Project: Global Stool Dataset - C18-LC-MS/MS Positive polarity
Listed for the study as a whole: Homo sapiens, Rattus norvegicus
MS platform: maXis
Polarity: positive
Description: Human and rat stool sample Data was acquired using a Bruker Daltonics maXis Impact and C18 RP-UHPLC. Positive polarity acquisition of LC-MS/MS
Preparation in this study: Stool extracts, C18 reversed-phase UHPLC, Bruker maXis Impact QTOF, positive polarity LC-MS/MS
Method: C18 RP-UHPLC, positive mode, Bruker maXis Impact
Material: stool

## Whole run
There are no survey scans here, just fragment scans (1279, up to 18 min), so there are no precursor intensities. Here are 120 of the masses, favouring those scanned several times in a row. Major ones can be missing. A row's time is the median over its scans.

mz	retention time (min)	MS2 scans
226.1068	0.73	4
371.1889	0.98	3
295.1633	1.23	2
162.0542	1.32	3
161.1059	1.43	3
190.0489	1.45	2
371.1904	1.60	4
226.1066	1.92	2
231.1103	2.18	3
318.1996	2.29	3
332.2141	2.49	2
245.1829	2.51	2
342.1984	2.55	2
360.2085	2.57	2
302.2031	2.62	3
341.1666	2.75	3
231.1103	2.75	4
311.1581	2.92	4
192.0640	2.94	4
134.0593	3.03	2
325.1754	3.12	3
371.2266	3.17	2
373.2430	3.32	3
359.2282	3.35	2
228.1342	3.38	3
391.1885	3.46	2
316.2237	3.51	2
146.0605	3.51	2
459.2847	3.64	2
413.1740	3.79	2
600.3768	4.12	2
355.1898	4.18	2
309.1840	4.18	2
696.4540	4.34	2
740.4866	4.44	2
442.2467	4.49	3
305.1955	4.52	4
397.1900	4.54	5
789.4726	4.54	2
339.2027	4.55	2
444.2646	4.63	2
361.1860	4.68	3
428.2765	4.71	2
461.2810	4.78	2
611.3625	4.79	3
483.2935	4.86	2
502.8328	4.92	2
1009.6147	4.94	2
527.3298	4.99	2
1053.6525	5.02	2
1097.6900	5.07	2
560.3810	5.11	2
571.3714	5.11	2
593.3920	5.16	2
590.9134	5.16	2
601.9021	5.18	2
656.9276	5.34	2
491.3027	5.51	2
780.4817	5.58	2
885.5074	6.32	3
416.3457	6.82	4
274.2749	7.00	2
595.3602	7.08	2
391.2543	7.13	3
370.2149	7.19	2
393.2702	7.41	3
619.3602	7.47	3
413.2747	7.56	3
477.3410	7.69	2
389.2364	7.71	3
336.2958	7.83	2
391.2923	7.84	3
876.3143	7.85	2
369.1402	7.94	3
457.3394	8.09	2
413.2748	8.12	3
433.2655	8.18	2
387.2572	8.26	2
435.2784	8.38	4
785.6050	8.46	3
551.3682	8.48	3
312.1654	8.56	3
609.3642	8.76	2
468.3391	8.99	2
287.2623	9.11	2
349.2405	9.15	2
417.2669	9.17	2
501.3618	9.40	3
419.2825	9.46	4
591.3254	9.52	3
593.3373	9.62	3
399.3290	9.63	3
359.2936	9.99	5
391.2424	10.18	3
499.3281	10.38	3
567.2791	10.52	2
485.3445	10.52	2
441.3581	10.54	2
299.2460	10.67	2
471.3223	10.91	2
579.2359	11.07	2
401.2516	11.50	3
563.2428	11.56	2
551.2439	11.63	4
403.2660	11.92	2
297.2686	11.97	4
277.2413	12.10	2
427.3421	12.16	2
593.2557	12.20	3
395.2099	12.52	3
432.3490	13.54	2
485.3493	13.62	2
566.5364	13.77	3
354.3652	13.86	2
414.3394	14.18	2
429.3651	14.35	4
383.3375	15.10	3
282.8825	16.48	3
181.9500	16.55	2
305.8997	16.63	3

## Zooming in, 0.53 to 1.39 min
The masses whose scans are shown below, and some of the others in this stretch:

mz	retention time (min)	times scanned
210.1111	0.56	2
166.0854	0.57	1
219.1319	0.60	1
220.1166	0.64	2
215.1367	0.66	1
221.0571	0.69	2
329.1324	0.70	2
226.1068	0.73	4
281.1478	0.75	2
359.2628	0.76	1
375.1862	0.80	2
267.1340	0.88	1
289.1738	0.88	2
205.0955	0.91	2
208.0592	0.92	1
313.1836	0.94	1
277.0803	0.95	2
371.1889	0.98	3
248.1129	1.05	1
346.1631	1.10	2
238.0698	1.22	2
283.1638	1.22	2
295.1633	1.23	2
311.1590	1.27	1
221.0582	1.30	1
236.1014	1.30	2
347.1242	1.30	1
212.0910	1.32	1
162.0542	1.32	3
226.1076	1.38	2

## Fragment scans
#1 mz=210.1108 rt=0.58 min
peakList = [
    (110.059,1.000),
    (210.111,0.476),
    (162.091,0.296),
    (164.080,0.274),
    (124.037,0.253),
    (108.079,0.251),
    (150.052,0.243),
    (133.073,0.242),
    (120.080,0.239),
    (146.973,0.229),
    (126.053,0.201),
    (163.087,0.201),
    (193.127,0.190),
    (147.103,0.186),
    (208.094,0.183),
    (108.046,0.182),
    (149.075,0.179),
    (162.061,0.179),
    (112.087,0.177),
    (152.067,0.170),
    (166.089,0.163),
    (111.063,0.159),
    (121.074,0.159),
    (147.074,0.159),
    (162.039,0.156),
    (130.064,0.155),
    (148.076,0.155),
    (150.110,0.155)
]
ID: Composition C11H16NO3+; not identified further. A better scan would help confirm this. Some main peaks are unassigned, so the spectrum may be mixed.

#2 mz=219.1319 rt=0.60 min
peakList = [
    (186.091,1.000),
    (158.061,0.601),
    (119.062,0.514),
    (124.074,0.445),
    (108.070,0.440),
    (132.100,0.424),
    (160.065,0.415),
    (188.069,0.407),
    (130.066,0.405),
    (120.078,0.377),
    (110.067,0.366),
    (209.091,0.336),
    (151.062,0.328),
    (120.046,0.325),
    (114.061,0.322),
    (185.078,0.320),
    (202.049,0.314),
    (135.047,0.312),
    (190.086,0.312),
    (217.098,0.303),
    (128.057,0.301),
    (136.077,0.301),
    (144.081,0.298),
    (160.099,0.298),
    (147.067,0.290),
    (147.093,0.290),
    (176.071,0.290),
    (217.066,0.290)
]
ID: Tentative composition C9H19N2O4+. A better scan would help confirm this. Some main peaks are unassigned, so the spectrum may be mixed.

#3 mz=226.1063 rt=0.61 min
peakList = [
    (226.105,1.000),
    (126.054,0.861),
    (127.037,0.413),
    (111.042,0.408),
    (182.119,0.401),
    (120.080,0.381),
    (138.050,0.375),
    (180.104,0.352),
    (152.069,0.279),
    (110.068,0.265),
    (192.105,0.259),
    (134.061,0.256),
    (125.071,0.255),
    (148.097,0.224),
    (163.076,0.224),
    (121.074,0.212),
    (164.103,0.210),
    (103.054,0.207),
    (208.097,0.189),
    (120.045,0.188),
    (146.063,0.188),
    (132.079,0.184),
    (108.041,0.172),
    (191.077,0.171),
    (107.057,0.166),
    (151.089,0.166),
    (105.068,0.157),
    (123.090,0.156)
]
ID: Tentative composition C11H16NO4+.

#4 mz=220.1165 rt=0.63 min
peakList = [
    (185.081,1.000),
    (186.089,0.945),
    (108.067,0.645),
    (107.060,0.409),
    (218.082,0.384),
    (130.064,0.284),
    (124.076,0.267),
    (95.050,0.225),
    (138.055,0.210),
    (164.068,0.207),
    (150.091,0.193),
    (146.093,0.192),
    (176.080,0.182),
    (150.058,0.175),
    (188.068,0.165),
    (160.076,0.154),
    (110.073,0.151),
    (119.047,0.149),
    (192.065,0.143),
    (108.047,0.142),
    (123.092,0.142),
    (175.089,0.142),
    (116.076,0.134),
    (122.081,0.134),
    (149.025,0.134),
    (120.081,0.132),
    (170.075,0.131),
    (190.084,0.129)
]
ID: Tentative composition C9H18NO5+. A better scan would help confirm this.

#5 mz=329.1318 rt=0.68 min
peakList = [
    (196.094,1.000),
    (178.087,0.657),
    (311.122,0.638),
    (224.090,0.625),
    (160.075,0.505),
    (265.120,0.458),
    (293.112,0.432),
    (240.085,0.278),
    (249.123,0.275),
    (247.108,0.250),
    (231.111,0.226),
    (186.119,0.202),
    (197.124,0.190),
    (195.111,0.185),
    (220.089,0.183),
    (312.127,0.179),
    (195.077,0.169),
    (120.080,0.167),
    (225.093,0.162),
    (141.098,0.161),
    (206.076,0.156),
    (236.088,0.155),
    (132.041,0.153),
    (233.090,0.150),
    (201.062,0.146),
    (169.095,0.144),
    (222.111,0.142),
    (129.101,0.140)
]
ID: Likely formula C14H20N2O7 ([M+H]+, ion C14H21N2O7+).
Annotated peaks: 311.122: C14H19N2O6+ (H2O lost); 293.112: C14H17N2O5+ (2 H2O lost); 265.120: C13H17N2O4+ (CH2O2 + H2O lost); 249.123: C13H17N2O3+ (CH4O4 lost); 247.108: C13H15N2O3+; 240.085: C11H14NO5+ (C3H7NO2 lost); 231.111: C13H15N2O2+; 224.090: C11H14NO4+ (C3H7NO3 lost); 222.111: C12H16NO3+ (C2H5NO4 lost); 195.111: C10H15N2O2+ (C4H6O5 lost); 195.077: C9H11N2O3+ (C5H10O4 lost); 178.087: C10H12NO2+ (C4H9NO5 lost); 160.075: C10H10NO+ (C4H11NO6 lost); 129.101: C6H13N2O+; 120.080: C8H10N+

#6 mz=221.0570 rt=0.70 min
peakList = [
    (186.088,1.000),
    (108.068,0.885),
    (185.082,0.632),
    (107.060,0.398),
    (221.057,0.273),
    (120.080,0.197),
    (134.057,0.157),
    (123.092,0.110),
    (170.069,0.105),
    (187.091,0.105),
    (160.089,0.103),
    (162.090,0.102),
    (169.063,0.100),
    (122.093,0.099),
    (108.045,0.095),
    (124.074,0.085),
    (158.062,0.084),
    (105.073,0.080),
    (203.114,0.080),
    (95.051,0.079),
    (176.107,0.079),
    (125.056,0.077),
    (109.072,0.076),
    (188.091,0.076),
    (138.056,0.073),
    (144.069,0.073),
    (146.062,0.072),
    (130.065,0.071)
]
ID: Likely formula C10H9ClN4 ([M+H]+, ion C10H10ClN4+). A better scan would help confirm this.
Annotated peaks: 221.057: C10H10ClN4+ (precursor); 185.082: C10H9N4+ (HCl lost); 130.065: C9H8N+ (CH2ClN3 lost); 120.080: C8H10N+ (C2ClN3 lost); 107.060: C6H7N2+ (C4H3ClN2 lost)

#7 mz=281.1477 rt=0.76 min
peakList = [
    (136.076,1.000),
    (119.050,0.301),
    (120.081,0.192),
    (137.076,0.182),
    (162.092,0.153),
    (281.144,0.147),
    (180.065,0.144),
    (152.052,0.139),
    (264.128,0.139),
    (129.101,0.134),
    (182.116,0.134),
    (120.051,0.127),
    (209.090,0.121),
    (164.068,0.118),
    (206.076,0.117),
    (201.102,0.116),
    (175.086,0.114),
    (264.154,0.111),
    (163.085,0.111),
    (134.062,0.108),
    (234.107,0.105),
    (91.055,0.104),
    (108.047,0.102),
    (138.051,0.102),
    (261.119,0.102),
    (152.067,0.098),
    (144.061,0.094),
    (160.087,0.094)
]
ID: Tentative composition C14H21N2O4+.
Annotated peaks: 209.090: C10H13N2O3+ (C4H8O lost); 201.102: C12H13N2O+; 182.116: C10H16NO2+ (C4H5NO2 lost); 180.065: C9H10NO3+ (C5H11NO lost); 175.086: C10H11N2O+ (C4H10O3 lost); 163.085: C9H11N2O+ (C5H10O3 lost); 136.076: C8H10NO+ (C6H11NO3 lost); 129.101: C6H13N2O+ (C8H8O3 lost); 120.081: C8H10N+ (C6H11NO4 lost); 119.050: C8H7O+ (C6H14N2O3 lost); 91.055: C7H7+ (C7H14N2O4 lost)

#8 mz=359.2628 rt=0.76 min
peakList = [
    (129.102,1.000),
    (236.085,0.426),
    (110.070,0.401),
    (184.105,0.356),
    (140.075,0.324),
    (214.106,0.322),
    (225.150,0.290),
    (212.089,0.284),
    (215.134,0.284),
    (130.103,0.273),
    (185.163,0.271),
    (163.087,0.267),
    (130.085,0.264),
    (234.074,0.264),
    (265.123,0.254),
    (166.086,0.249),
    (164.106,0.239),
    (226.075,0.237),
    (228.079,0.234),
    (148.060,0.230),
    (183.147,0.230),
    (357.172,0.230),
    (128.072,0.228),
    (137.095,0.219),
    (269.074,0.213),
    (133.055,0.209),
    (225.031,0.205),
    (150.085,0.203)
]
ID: Tentative composition C17H35N4O4+. A better scan would help confirm this. Some main peaks are unassigned, so the spectrum may be mixed.

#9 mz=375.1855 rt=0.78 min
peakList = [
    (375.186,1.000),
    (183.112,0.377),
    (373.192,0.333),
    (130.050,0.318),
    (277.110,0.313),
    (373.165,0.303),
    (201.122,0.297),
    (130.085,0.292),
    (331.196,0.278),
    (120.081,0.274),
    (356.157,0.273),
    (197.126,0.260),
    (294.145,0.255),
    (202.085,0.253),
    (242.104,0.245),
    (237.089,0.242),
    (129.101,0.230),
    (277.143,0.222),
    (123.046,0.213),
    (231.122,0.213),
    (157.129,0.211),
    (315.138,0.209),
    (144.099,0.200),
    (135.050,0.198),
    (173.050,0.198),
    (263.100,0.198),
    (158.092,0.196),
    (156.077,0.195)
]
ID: Likely formula C15H26N4O7 ([M+H]+, ion C15H27N4O7+). A better scan would help confirm this.
Annotated peaks: 375.186: C15H27N4O7+ (precursor); 331.196: C14H27N4O5+ (CO2 lost); 294.145: C14H20N3O4+; 202.085: C12H12NO2+; 201.122: C9H17N2O3+ (C6H10N2O4 lost); 183.112: C9H15N2O2+ (C6H12N2O5 lost); 158.092: C6H12N3O2+; 156.077: C6H10N3O2+; 130.085: C6H12NO2+; 130.050: C5H8NO3+; 129.101: C6H13N2O+; 120.081: C8H10N+
Ranked candidates for C15H26N4O7 [M+H]+: 0.11 Asn-Glu-Leu, CC(C)CC(NC(=O)C(CCC(=O)O)NC(=O)C(N)CC(N)=O)C(=O)O; 0.07 Asn-Glu-Ile, CCC(C)C(NC(=O)C(CCC(=O)O)NC(=O)C(N)CC(N)=O)C(=O)O; 0.82 none of these

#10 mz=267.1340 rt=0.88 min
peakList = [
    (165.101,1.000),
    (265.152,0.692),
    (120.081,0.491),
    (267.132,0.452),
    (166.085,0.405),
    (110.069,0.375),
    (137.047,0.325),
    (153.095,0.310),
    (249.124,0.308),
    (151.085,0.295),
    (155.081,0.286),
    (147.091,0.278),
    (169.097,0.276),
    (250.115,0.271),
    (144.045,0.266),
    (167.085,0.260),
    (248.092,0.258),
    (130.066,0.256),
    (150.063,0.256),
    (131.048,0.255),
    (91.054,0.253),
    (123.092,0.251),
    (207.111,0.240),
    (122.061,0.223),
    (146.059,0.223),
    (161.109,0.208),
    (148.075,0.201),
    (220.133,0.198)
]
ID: Tentative composition C13H19N2O4+. Another ion of the same compound would help confirm this.
Annotated peaks: 267.132: C13H19N2O4+ (precursor); 249.124: C13H17N2O3+ (H2O lost); 207.111: C11H15N2O2+ (C2H4O2 lost); 169.097: C8H13N2O2+ (C5H6O2 lost); 166.085: C9H12NO2+ (C4H7NO2 lost); 165.101: C9H13N2O+ (C4H6O3 lost); 155.081: C7H11N2O2+ (C6H8O2 lost); 148.075: C9H10NO+ (C4H9NO3 lost); 147.091: C9H11N2+ (C4H8O4 lost); 146.059: C9H8NO+ (C4H11NO3 lost); 144.045: C9H6NO+; 131.048: C9H7O+ (C4H12N2O3 lost); 130.066: C9H8N+ (C4H11NO4 lost); 123.092: C7H11N2+ (C6H8O4 lost); 120.081: C8H10N+ (C5H9NO4 lost); 91.054: C7H7+ (C6H12N2O4 lost)

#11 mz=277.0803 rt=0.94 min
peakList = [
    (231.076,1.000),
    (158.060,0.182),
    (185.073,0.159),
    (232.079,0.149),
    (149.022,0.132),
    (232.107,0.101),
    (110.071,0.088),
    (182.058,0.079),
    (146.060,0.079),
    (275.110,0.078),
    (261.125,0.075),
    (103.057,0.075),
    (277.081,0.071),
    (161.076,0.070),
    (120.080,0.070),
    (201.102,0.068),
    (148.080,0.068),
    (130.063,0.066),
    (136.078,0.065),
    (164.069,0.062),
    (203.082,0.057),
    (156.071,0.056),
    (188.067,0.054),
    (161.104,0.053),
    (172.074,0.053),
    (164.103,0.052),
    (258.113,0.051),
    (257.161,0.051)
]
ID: Tentative composition C13H13N2O5+. A better scan would help confirm this.
Annotated peaks: 277.081: C13H13N2O5+ (precursor); 231.076: C12H11N2O3+ (CH2O2 lost); 203.082: C11H11N2O2+ (C2H2O3 lost); 182.058: C12H8NO+ (CH5NO4 lost); 172.074: C11H10NO+ (C2H3NO4 lost); 164.069: C9H10NO2+ (C4H3NO3 lost); 158.060: C10H8NO+ (C3H5NO4 lost); 149.022: C8H5O3+ (C5H8N2O2 lost); 146.060: C9H8NO+ (C4H5NO4 lost); 130.063: C9H8N+ (C4H5NO5 lost); 120.080: C8H10N+ (C5H3NO5 lost)

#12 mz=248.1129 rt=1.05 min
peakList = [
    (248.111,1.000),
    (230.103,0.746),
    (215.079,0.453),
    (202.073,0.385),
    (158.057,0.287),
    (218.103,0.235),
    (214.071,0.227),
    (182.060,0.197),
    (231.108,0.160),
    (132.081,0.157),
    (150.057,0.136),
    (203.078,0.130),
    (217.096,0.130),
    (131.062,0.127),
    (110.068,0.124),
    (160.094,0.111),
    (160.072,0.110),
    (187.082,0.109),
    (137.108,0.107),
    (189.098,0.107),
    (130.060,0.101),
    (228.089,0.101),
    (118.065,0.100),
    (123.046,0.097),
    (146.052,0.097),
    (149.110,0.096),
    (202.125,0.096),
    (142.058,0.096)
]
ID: Tentative composition C11H14N5O2+. A better scan would help confirm this.
Annotated peaks: 230.103: C11H12N5O+ (H2O lost); 218.103: C10H12N5O+ (CH2O lost); 214.071: C10H8N5O+; 202.073: C9H8N5O+ (C2H6O lost); 137.108: C8H13N2+ (C3HN3O2 lost); 132.081: C9H10N+ (C2H4N4O2 lost); 130.060: C4H8N3O2+ (C7H6N2 lost); 118.065: C8H8N+ (C3H6N4O2 lost)

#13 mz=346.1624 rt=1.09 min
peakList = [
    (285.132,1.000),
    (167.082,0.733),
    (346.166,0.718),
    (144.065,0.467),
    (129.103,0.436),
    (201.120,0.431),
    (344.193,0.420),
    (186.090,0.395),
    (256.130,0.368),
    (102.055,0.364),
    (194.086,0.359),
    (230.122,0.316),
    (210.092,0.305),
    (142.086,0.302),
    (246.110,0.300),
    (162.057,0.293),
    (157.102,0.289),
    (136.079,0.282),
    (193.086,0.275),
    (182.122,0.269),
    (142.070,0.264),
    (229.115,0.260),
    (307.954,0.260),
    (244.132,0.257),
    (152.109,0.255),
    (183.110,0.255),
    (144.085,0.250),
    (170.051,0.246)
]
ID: Tentative composition C19H24NO5+. A better scan would help confirm this. Some main peaks are unassigned, so the spectrum may be mixed.

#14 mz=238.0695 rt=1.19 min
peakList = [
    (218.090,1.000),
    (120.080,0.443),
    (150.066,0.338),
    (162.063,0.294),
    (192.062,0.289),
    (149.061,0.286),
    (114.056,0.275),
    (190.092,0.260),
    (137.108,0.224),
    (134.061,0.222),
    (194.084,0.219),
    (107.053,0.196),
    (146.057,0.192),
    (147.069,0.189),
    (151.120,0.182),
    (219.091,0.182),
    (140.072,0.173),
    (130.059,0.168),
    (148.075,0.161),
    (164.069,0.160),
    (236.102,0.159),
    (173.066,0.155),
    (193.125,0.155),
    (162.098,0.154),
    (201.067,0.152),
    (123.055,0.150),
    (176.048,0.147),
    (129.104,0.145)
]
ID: Losses from the precursor: C2H2O3 to 164.069. Low-mass fragments fit 114.056 C5H8NO2+. No formula scored well. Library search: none.

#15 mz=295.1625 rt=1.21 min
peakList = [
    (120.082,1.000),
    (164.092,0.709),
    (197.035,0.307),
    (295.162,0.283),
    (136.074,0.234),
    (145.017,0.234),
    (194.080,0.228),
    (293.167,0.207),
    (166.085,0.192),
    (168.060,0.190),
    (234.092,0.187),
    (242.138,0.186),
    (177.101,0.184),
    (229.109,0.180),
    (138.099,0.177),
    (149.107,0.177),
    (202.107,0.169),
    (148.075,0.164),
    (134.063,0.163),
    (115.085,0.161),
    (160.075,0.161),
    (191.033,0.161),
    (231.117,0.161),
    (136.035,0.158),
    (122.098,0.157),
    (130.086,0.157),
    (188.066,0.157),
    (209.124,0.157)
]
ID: Tentative composition C15H23N2O4+. A better scan would help confirm this.

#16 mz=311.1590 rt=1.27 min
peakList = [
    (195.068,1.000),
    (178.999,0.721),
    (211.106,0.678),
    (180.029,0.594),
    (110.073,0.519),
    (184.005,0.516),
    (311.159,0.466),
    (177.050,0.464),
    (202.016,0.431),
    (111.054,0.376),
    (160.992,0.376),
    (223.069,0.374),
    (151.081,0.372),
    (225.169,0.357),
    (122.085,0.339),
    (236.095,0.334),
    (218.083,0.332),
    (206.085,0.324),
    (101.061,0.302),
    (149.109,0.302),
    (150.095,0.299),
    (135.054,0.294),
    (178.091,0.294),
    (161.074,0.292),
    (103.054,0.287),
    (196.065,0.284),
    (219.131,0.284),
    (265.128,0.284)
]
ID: Low-mass fragments fit 103.054 C8H7+. No formula scored well. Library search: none.

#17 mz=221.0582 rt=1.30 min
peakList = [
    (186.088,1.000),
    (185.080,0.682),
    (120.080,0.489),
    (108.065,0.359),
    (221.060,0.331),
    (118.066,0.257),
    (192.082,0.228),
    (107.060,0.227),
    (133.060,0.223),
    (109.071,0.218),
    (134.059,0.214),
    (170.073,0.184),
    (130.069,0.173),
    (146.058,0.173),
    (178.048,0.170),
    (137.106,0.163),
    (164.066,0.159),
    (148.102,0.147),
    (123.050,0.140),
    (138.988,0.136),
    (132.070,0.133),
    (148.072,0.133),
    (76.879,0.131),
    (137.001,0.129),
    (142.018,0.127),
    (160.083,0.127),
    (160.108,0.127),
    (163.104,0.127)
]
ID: Tentative composition C10H10ClN4+. Some main peaks are unassigned, so the spectrum may be mixed.

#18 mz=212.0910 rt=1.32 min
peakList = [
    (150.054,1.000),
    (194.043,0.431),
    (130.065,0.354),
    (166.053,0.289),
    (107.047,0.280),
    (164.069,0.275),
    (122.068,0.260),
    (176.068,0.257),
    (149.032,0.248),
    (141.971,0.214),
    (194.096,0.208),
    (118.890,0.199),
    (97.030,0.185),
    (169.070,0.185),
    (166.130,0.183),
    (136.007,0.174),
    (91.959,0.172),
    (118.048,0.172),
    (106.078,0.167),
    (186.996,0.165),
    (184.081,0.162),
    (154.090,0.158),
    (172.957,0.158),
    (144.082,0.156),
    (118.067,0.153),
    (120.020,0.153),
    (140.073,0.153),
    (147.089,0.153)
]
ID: Likely formula C10H13NO4 ([M+H]+, ion C10H14NO4+). Some main peaks are unassigned, so the spectrum may be mixed.

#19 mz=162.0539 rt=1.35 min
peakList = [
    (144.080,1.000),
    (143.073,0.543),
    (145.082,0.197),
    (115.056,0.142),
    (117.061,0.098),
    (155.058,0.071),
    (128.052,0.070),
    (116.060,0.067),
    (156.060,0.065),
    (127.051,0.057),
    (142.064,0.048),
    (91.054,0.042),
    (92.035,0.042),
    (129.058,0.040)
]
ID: Tentative composition C9H8NO2+. May be an in-source fragment. Some main peaks are unassigned, so the spectrum may be mixed.

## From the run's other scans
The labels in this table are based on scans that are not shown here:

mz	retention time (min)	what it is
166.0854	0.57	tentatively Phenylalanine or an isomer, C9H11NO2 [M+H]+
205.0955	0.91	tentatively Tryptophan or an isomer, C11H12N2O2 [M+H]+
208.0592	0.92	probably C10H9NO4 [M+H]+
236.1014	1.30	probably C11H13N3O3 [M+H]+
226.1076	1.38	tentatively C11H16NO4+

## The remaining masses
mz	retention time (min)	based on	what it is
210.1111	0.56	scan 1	probably C11H16NO3+ (the spectrum may be mixed)
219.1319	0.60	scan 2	tentatively C9H19N2O4+ (the spectrum may be mixed)
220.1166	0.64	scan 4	tentatively C9H18NO5+
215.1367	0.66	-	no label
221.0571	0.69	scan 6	probably C10H9ClN4 [M+H]+
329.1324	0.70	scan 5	probably C14H20N2O7 [M+H]+
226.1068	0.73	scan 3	tentatively C11H16NO4+
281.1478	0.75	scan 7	tentatively C14H21N2O4+
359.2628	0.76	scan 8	tentatively C17H35N4O4+ (the spectrum may be mixed)
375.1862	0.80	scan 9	probably C15H26N4O7 [M+H]+
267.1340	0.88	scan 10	tentatively C13H19N2O4+
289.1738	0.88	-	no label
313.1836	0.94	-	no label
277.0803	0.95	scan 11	tentatively C13H13N2O5+
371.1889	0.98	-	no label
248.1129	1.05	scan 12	tentatively C11H14N5O2+
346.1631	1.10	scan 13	tentatively C19H24NO5+ (the spectrum may be mixed)
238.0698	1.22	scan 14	no label
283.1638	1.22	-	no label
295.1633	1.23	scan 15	tentatively C15H23N2O4+
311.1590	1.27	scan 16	no label
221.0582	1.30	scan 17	tentatively C10H10ClN4+ (the spectrum may be mixed)
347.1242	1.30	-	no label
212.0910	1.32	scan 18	probably C10H13NO4 [M+H]+ (the spectrum may be mixed)
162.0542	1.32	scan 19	tentatively C9H8NO2+ (the spectrum may be mixed)